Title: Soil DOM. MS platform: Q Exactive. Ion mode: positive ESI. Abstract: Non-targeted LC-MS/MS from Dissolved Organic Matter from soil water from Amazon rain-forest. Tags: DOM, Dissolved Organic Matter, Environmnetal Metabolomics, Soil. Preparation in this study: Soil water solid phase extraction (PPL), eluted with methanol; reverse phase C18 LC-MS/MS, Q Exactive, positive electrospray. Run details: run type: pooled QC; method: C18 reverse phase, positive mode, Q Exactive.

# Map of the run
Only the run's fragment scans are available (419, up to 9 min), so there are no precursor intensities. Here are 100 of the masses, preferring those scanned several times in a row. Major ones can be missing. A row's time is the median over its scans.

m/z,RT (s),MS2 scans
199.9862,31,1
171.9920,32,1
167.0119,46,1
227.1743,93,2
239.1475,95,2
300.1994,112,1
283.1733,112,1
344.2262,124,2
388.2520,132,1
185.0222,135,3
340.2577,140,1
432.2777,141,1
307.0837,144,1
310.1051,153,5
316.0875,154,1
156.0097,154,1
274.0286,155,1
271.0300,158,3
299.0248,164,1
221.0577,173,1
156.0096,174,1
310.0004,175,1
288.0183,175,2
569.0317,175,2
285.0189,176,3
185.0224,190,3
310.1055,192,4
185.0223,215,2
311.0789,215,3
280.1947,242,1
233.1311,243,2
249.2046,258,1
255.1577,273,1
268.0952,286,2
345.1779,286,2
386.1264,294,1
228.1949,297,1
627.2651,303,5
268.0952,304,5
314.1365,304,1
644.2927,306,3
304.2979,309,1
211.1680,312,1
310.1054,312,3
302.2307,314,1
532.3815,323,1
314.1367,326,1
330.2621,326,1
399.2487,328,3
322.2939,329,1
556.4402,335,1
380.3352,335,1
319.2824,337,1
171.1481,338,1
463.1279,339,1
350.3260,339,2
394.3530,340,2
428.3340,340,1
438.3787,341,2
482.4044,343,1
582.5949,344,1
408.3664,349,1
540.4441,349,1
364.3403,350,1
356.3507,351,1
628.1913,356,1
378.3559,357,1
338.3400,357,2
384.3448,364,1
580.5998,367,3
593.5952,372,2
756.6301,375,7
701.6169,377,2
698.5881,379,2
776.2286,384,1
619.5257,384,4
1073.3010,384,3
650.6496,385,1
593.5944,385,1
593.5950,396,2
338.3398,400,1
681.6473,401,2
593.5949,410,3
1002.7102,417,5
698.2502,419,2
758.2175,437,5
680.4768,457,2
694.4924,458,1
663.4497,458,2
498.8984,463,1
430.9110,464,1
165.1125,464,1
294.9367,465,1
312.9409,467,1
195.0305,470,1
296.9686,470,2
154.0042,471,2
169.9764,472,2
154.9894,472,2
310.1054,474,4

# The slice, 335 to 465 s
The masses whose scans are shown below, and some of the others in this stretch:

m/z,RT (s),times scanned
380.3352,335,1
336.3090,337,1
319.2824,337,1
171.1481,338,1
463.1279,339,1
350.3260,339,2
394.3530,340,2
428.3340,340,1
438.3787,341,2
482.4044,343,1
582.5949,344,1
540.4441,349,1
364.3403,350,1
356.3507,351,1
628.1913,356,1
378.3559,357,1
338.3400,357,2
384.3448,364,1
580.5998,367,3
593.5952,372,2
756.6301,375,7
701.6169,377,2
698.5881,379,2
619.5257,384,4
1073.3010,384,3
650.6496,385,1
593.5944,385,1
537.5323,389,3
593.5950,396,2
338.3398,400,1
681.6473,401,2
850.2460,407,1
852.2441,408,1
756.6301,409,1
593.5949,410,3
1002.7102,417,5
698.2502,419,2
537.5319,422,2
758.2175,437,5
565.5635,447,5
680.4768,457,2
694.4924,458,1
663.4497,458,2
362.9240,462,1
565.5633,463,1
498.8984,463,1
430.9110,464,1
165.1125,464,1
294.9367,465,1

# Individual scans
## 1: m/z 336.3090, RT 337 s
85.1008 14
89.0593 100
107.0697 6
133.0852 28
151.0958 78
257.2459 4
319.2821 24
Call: [M+NH4]+ of C18H38O4; probably Triethylene Glycol Monododecyl Ether, CCCCCCCCCCCCOCCOCCOCCO or a near isomer. Class: Organooxygen compounds.
Peak assignments:
  85.1008 C6H13+
  107.0697 C4H11O3+
  151.0958 C6H15O4+
  319.2821 C18H39O4+ loss of NH3

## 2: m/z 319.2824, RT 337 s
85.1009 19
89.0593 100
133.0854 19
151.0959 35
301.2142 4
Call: Appears at about the same time as scan 1, and together they fit one molecule, C18H38O4, as [M+NH4]+ there and [M+H]+ here. Level 3: C18H38O4 | [M+H]+ | Triethylene Glycol Monododecyl Ether or isomer | CCCCCCCCCCCCOCCOCCOCCO Branching and double-bond position are not determined by this spectrum.
Peak assignments:
  85.1009 C6H13+
  151.0959 C6H15O4+

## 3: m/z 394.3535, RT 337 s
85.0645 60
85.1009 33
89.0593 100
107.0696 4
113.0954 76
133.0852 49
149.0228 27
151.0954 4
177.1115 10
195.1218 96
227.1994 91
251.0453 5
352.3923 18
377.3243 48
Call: Likely formula C21H44O5 ([M+NH4]+, ion C21H48NO5+). Class: Organooxygen compounds.
Possible structures for C21H44O5 [M+NH4]+ (probability):
  2-[2-[2-(2-tridecoxyethoxy)ethoxy]ethoxy]ethanol, CCCCCCCCCCCCCOCCOCCOCCOCCO 0.53
  something else 0.47
Peak assignments:
  85.0645 C5H9O+
  85.1009 C6H13+
  107.0696 C4H11O3+
  113.0954 C7H13O+
  151.0954 C6H15O4+
  195.1218 C8H19O5+
  377.3243 C21H45O5+ loss of NH3

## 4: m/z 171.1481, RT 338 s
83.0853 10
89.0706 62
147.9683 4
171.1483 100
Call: Likely formula C9H18N2O ([M+H]+, ion C9H19N2O+).
Peak assignments:
  83.0853 C6H11+ loss of C3H8N2O
  89.0706 C3H9N2O+ loss of C6H10
  171.1483 C9H19N2O+ precursor

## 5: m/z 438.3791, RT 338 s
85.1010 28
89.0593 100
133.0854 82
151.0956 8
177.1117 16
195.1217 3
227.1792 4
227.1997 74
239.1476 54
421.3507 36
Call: Likely formula C23H48O6 ([M+NH4]+, ion C23H52NO6+). Class: Organooxygen compounds.
Possible structures for C23H48O6 [M+NH4]+ (probability):
  2-[2-[2-[2-(2-tridecoxyethoxy)ethoxy]ethoxy]ethoxy]ethanol, CCCCCCCCCCCCCOCCOCCOCCOCCOCCO 0.45
  something else 0.55
Peak assignments:
  85.1010 C6H13+
  151.0956 C6H15O4+
  227.1997 C14H27O2+
  239.1476 C10H23O6+
  421.3507 C23H49O6+ loss of NH3

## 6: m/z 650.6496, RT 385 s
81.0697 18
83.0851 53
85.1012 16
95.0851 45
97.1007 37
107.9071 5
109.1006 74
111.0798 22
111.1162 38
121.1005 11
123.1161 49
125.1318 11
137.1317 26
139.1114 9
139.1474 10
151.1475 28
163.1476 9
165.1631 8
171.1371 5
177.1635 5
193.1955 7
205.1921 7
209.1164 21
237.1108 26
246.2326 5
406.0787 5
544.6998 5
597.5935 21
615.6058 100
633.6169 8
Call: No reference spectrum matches. No formula scored well. Small ions: 165.1631 C12H21+, 163.1476 C12H19+, 151.1475 C11H19+, 139.1474 C10H19+, 139.1114 C9H15O+, 137.1317 C10H17+, 125.1318 C9H17+, 123.1161 C9H15+, 121.1005 C9H13+, 111.1162 C8H15+, 109.1006 C8H13+, 97.1007 C7H13+, 95.0851 C7H11+, 85.1012 C6H13+, 83.0851 C6H11+, 81.0697 C6H9+.

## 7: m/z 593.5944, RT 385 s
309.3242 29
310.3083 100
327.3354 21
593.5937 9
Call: [M+H]+ of C38H76N2O2; probably CCCCCCCCCCCCCCCCCC(=O)NCCNC(=O)CCCCCCCCCCCCCCCCC or a near isomer. Class: Fatty Acyls.
Peak assignments:
  309.3242 C20H41N2+
  310.3083 C20H40NO+
  327.3354 C20H43N2O+
  593.5937 C38H77N2O2+ precursor

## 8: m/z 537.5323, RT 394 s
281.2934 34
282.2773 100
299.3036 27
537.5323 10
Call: [M+H]+ of C34H68N2O2; probably N-[2-(hexadecanoylamino)ethyl]hexadecanamide, CCCCCCCCCCCCCCCC(=O)NCCNC(=O)CCCCCCCCCCCCCCC or a near isomer. Class: Fatty Acyls.
Peak assignments:
  281.2934 C18H37N2+
  282.2773 C18H36NO+
  299.3036 C18H39N2O+
  537.5323 C34H69N2O2+ precursor

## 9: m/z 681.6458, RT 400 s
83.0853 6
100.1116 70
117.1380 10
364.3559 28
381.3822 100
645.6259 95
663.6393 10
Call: [M+H]+ of C42H84N2O4; a weak lead is CCCCCCC(O)CCCCCCCCCCC(=O)NCCCCCCNC(=O)CCCCCCCCCCC(O)CCCCCC or something close to it. Class: Fatty Acyls.
Peak assignments:
  83.0853 C6H11+
  100.1116 C6H14N+
  117.1380 C6H17N2+
  364.3559 C24H46NO+
  381.3822 C24H49N2O+
  645.6259 C42H81N2O2+ loss of 2 H2O
  663.6393 C42H83N2O3+ loss of H2O

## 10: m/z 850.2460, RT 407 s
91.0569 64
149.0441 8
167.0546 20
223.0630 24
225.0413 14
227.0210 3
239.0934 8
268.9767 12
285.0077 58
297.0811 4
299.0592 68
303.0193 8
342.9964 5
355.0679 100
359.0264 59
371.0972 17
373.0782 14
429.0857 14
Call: Reads as siloxane background ion.

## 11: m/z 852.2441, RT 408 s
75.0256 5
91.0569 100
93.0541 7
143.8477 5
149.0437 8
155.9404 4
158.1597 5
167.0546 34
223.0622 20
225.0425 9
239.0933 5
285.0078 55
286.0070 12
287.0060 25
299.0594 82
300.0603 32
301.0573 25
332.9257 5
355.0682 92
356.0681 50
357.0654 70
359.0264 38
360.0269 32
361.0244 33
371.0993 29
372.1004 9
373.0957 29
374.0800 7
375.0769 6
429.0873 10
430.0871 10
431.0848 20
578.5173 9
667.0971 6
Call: Reads as siloxane background ion.

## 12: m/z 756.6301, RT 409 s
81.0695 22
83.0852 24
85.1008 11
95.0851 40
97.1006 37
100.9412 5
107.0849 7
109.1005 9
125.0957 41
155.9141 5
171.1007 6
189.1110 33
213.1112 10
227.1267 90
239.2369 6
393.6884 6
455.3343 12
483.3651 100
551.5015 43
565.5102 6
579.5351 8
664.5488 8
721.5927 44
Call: Ion formula probably C44H86NO8+.
Peak assignments:
  81.0695 C6H9+
  83.0852 C6H11+
  85.1008 C6H13+
  95.0851 C7H11+
  97.1006 C7H13+
  107.0849 C8H11+
  109.1005 C8H13+
  125.0957 C8H13O+
  171.1007 C9H15O3+
  189.1110 C9H17O4+
  213.1112 C11H17O4+
  227.1267 C12H19O4+
  239.2369 C16H31O+
  455.3343 C26H47O6+
  483.3651 C28H51O6+
  551.5015 C35H67O4+
  579.5351 C37H71O4+
  721.5927 C44H81O7+ loss of H2O + NH3

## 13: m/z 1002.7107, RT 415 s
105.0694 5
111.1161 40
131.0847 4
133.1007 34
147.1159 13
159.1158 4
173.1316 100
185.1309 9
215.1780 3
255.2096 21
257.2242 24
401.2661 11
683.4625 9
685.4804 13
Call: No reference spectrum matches. No formula scored well. Small ions: 173.1316 C13H17+, 147.1159 C11H15+, 133.1007 C10H13+, 111.1161 C8H15+.

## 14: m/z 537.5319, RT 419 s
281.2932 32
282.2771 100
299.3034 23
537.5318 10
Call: [M+H]+ of C34H68N2O2; probably N-[2-(hexadecanoylamino)ethyl]hexadecanamide, CCCCCCCCCCCCCCCC(=O)NCCNC(=O)CCCCCCCCCCCCCCC or a near isomer. Class: Fatty Acyls.
Peak assignments:
  281.2932 C18H37N2+
  282.2771 C18H36NO+
  299.3034 C18H39N2O+
  537.5318 C34H69N2O2+ precursor

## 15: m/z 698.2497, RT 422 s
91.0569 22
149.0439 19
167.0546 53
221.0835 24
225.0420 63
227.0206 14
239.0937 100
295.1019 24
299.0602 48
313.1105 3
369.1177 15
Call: Reads as siloxane background ion.

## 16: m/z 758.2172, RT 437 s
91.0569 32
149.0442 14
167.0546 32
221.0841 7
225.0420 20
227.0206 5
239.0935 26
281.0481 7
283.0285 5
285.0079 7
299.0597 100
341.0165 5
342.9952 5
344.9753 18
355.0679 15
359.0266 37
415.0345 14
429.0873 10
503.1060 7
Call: Reads as siloxane background ion.

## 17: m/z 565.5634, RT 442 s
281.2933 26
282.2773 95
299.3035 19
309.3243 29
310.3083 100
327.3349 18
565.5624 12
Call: [M+H]+ of C36H72N2O2; probably N-[2-(hexadecanoylamino)ethyl]octadecanamide, CCCCCCCCCCCCCCCCCC(=O)NCCNC(=O)CCCCCCCCCCCCCCC or a near isomer. Class: Fatty Acyls.
Peak assignments:
  281.2933 C18H37N2+
  282.2773 C18H36NO+
  299.3035 C18H39N2O+
  309.3243 C20H41N2+
  310.3083 C20H40NO+
  327.3349 C20H43N2O+
  565.5624 C36H73N2O2+ precursor

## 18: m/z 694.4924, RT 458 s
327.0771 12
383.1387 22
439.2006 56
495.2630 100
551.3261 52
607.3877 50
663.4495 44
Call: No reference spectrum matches. Ranked ion formulas (unconfirmed): C43H69NO4P+ 0.14. Mass differences fit CH5N to 663.4495.

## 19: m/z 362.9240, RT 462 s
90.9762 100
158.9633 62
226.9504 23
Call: Reads as salt cluster ion.

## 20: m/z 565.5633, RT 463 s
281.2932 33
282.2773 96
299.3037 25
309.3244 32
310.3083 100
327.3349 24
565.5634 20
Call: [M+H]+ of C36H72N2O2; probably N-[2-(hexadecanoylamino)ethyl]octadecanamide, CCCCCCCCCCCCCCCCCC(=O)NCCNC(=O)CCCCCCCCCCCCCCC or a near isomer. Class: Fatty Acyls.
Peak assignments:
  281.2932 C18H37N2+
  282.2773 C18H36NO+
  299.3037 C18H39N2O+
  309.3244 C20H41N2+
  310.3083 C20H40NO+
  327.3349 C20H43N2O+
  565.5634 C36H73N2O2+ precursor

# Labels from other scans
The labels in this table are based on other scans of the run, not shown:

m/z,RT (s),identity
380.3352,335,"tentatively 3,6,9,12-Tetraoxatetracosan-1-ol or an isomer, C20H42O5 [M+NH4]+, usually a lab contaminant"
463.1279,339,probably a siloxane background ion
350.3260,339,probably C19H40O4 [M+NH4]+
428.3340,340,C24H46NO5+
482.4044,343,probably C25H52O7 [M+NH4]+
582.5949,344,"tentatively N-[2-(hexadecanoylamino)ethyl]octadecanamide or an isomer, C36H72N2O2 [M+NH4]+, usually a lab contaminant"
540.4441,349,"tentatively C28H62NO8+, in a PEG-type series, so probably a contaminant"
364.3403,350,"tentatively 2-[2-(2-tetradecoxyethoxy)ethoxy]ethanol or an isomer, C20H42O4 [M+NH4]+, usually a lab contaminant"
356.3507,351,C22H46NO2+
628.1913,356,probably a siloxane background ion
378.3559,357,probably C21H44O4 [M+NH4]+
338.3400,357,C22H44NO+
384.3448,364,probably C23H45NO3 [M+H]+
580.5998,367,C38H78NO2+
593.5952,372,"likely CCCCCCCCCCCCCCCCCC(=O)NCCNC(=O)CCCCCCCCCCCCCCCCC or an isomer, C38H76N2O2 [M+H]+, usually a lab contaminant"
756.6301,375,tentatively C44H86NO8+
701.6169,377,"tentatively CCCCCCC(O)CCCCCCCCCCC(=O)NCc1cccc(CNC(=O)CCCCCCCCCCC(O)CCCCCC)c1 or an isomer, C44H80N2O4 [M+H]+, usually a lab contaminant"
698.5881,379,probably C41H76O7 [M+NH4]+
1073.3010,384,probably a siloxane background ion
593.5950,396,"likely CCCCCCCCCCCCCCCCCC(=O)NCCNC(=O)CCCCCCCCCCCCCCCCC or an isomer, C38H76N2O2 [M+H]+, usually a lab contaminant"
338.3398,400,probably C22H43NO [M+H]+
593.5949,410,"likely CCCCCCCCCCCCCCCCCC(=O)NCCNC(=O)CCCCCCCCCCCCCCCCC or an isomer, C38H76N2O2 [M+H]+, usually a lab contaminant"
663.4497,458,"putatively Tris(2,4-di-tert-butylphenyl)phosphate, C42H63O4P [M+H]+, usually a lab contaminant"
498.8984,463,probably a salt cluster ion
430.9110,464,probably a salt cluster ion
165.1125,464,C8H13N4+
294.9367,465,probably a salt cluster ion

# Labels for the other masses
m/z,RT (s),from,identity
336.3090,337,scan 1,"likely Triethylene Glycol Monododecyl Ether or an isomer, C18H38O4 [M+NH4]+, usually a lab contaminant"
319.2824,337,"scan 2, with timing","probably [M+H]+ of the molecule that gives 336.3090 (likely Triethylene Glycol Monododecyl Ether or an isomer), usually a lab contaminant"
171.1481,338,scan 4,probably C9H18N2O [M+H]+
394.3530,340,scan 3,probably C21H44O5 [M+NH4]+
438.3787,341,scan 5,probably C23H48O6 [M+NH4]+
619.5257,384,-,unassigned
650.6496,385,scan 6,unassigned
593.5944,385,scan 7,"likely CCCCCCCCCCCCCCCCCC(=O)NCCNC(=O)CCCCCCCCCCCCCCCCC or an isomer, C38H76N2O2 [M+H]+, usually a lab contaminant"
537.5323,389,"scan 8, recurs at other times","likely N-[2-(hexadecanoylamino)ethyl]hexadecanamide or an isomer, C34H68N2O2 [M+H]+, usually a lab contaminant (perhaps background, or a peak's tail)"
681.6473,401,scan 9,"tentatively CCCCCCC(O)CCCCCCCCCCC(=O)NCCCCCCNC(=O)CCCCCCCCCCC(O)CCCCCC or an isomer, C42H84N2O4 [M+H]+, usually a lab contaminant"
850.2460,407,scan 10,probably a siloxane background ion
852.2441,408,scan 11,probably a siloxane background ion
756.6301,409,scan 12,tentatively C44H86NO8+
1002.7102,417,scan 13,unassigned
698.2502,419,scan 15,probably a siloxane background ion
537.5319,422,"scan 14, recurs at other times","likely N-[2-(hexadecanoylamino)ethyl]hexadecanamide or an isomer, C34H68N2O2 [M+H]+, usually a lab contaminant (perhaps background, or a peak's tail)"
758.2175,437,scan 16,probably a siloxane background ion
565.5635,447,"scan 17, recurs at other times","likely N-[2-(hexadecanoylamino)ethyl]octadecanamide or an isomer, C36H72N2O2 [M+H]+, usually a lab contaminant (perhaps background, or a peak's tail)"
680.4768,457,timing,"probably [M+NH4]+ of the molecule that gives 663.4497 (putatively Tris(2,4-di-tert-butylphenyl)phosphate), usually a lab contaminant"
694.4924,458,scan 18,unassigned
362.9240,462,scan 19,probably a salt cluster ion
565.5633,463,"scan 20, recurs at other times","likely N-[2-(hexadecanoylamino)ethyl]octadecanamide or an isomer, C36H72N2O2 [M+H]+, usually a lab contaminant (perhaps background, or a peak's tail)"

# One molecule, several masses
- At 337 s, 2 masses probably come from one molecule, likely Triethylene Glycol Monododecyl Ether or an isomer (C18H38O4), usually a lab contaminant: 336.3090 [M+NH4]+ and 319.2824 [M+H]+.
- At 458 s, 2 masses probably come from one molecule, putatively Tris(2,4-di-tert-butylphenyl)phosphate (C42H63O4P), usually a lab contaminant: 663.4497 [M+H]+ and 680.4768 [M+NH4]+.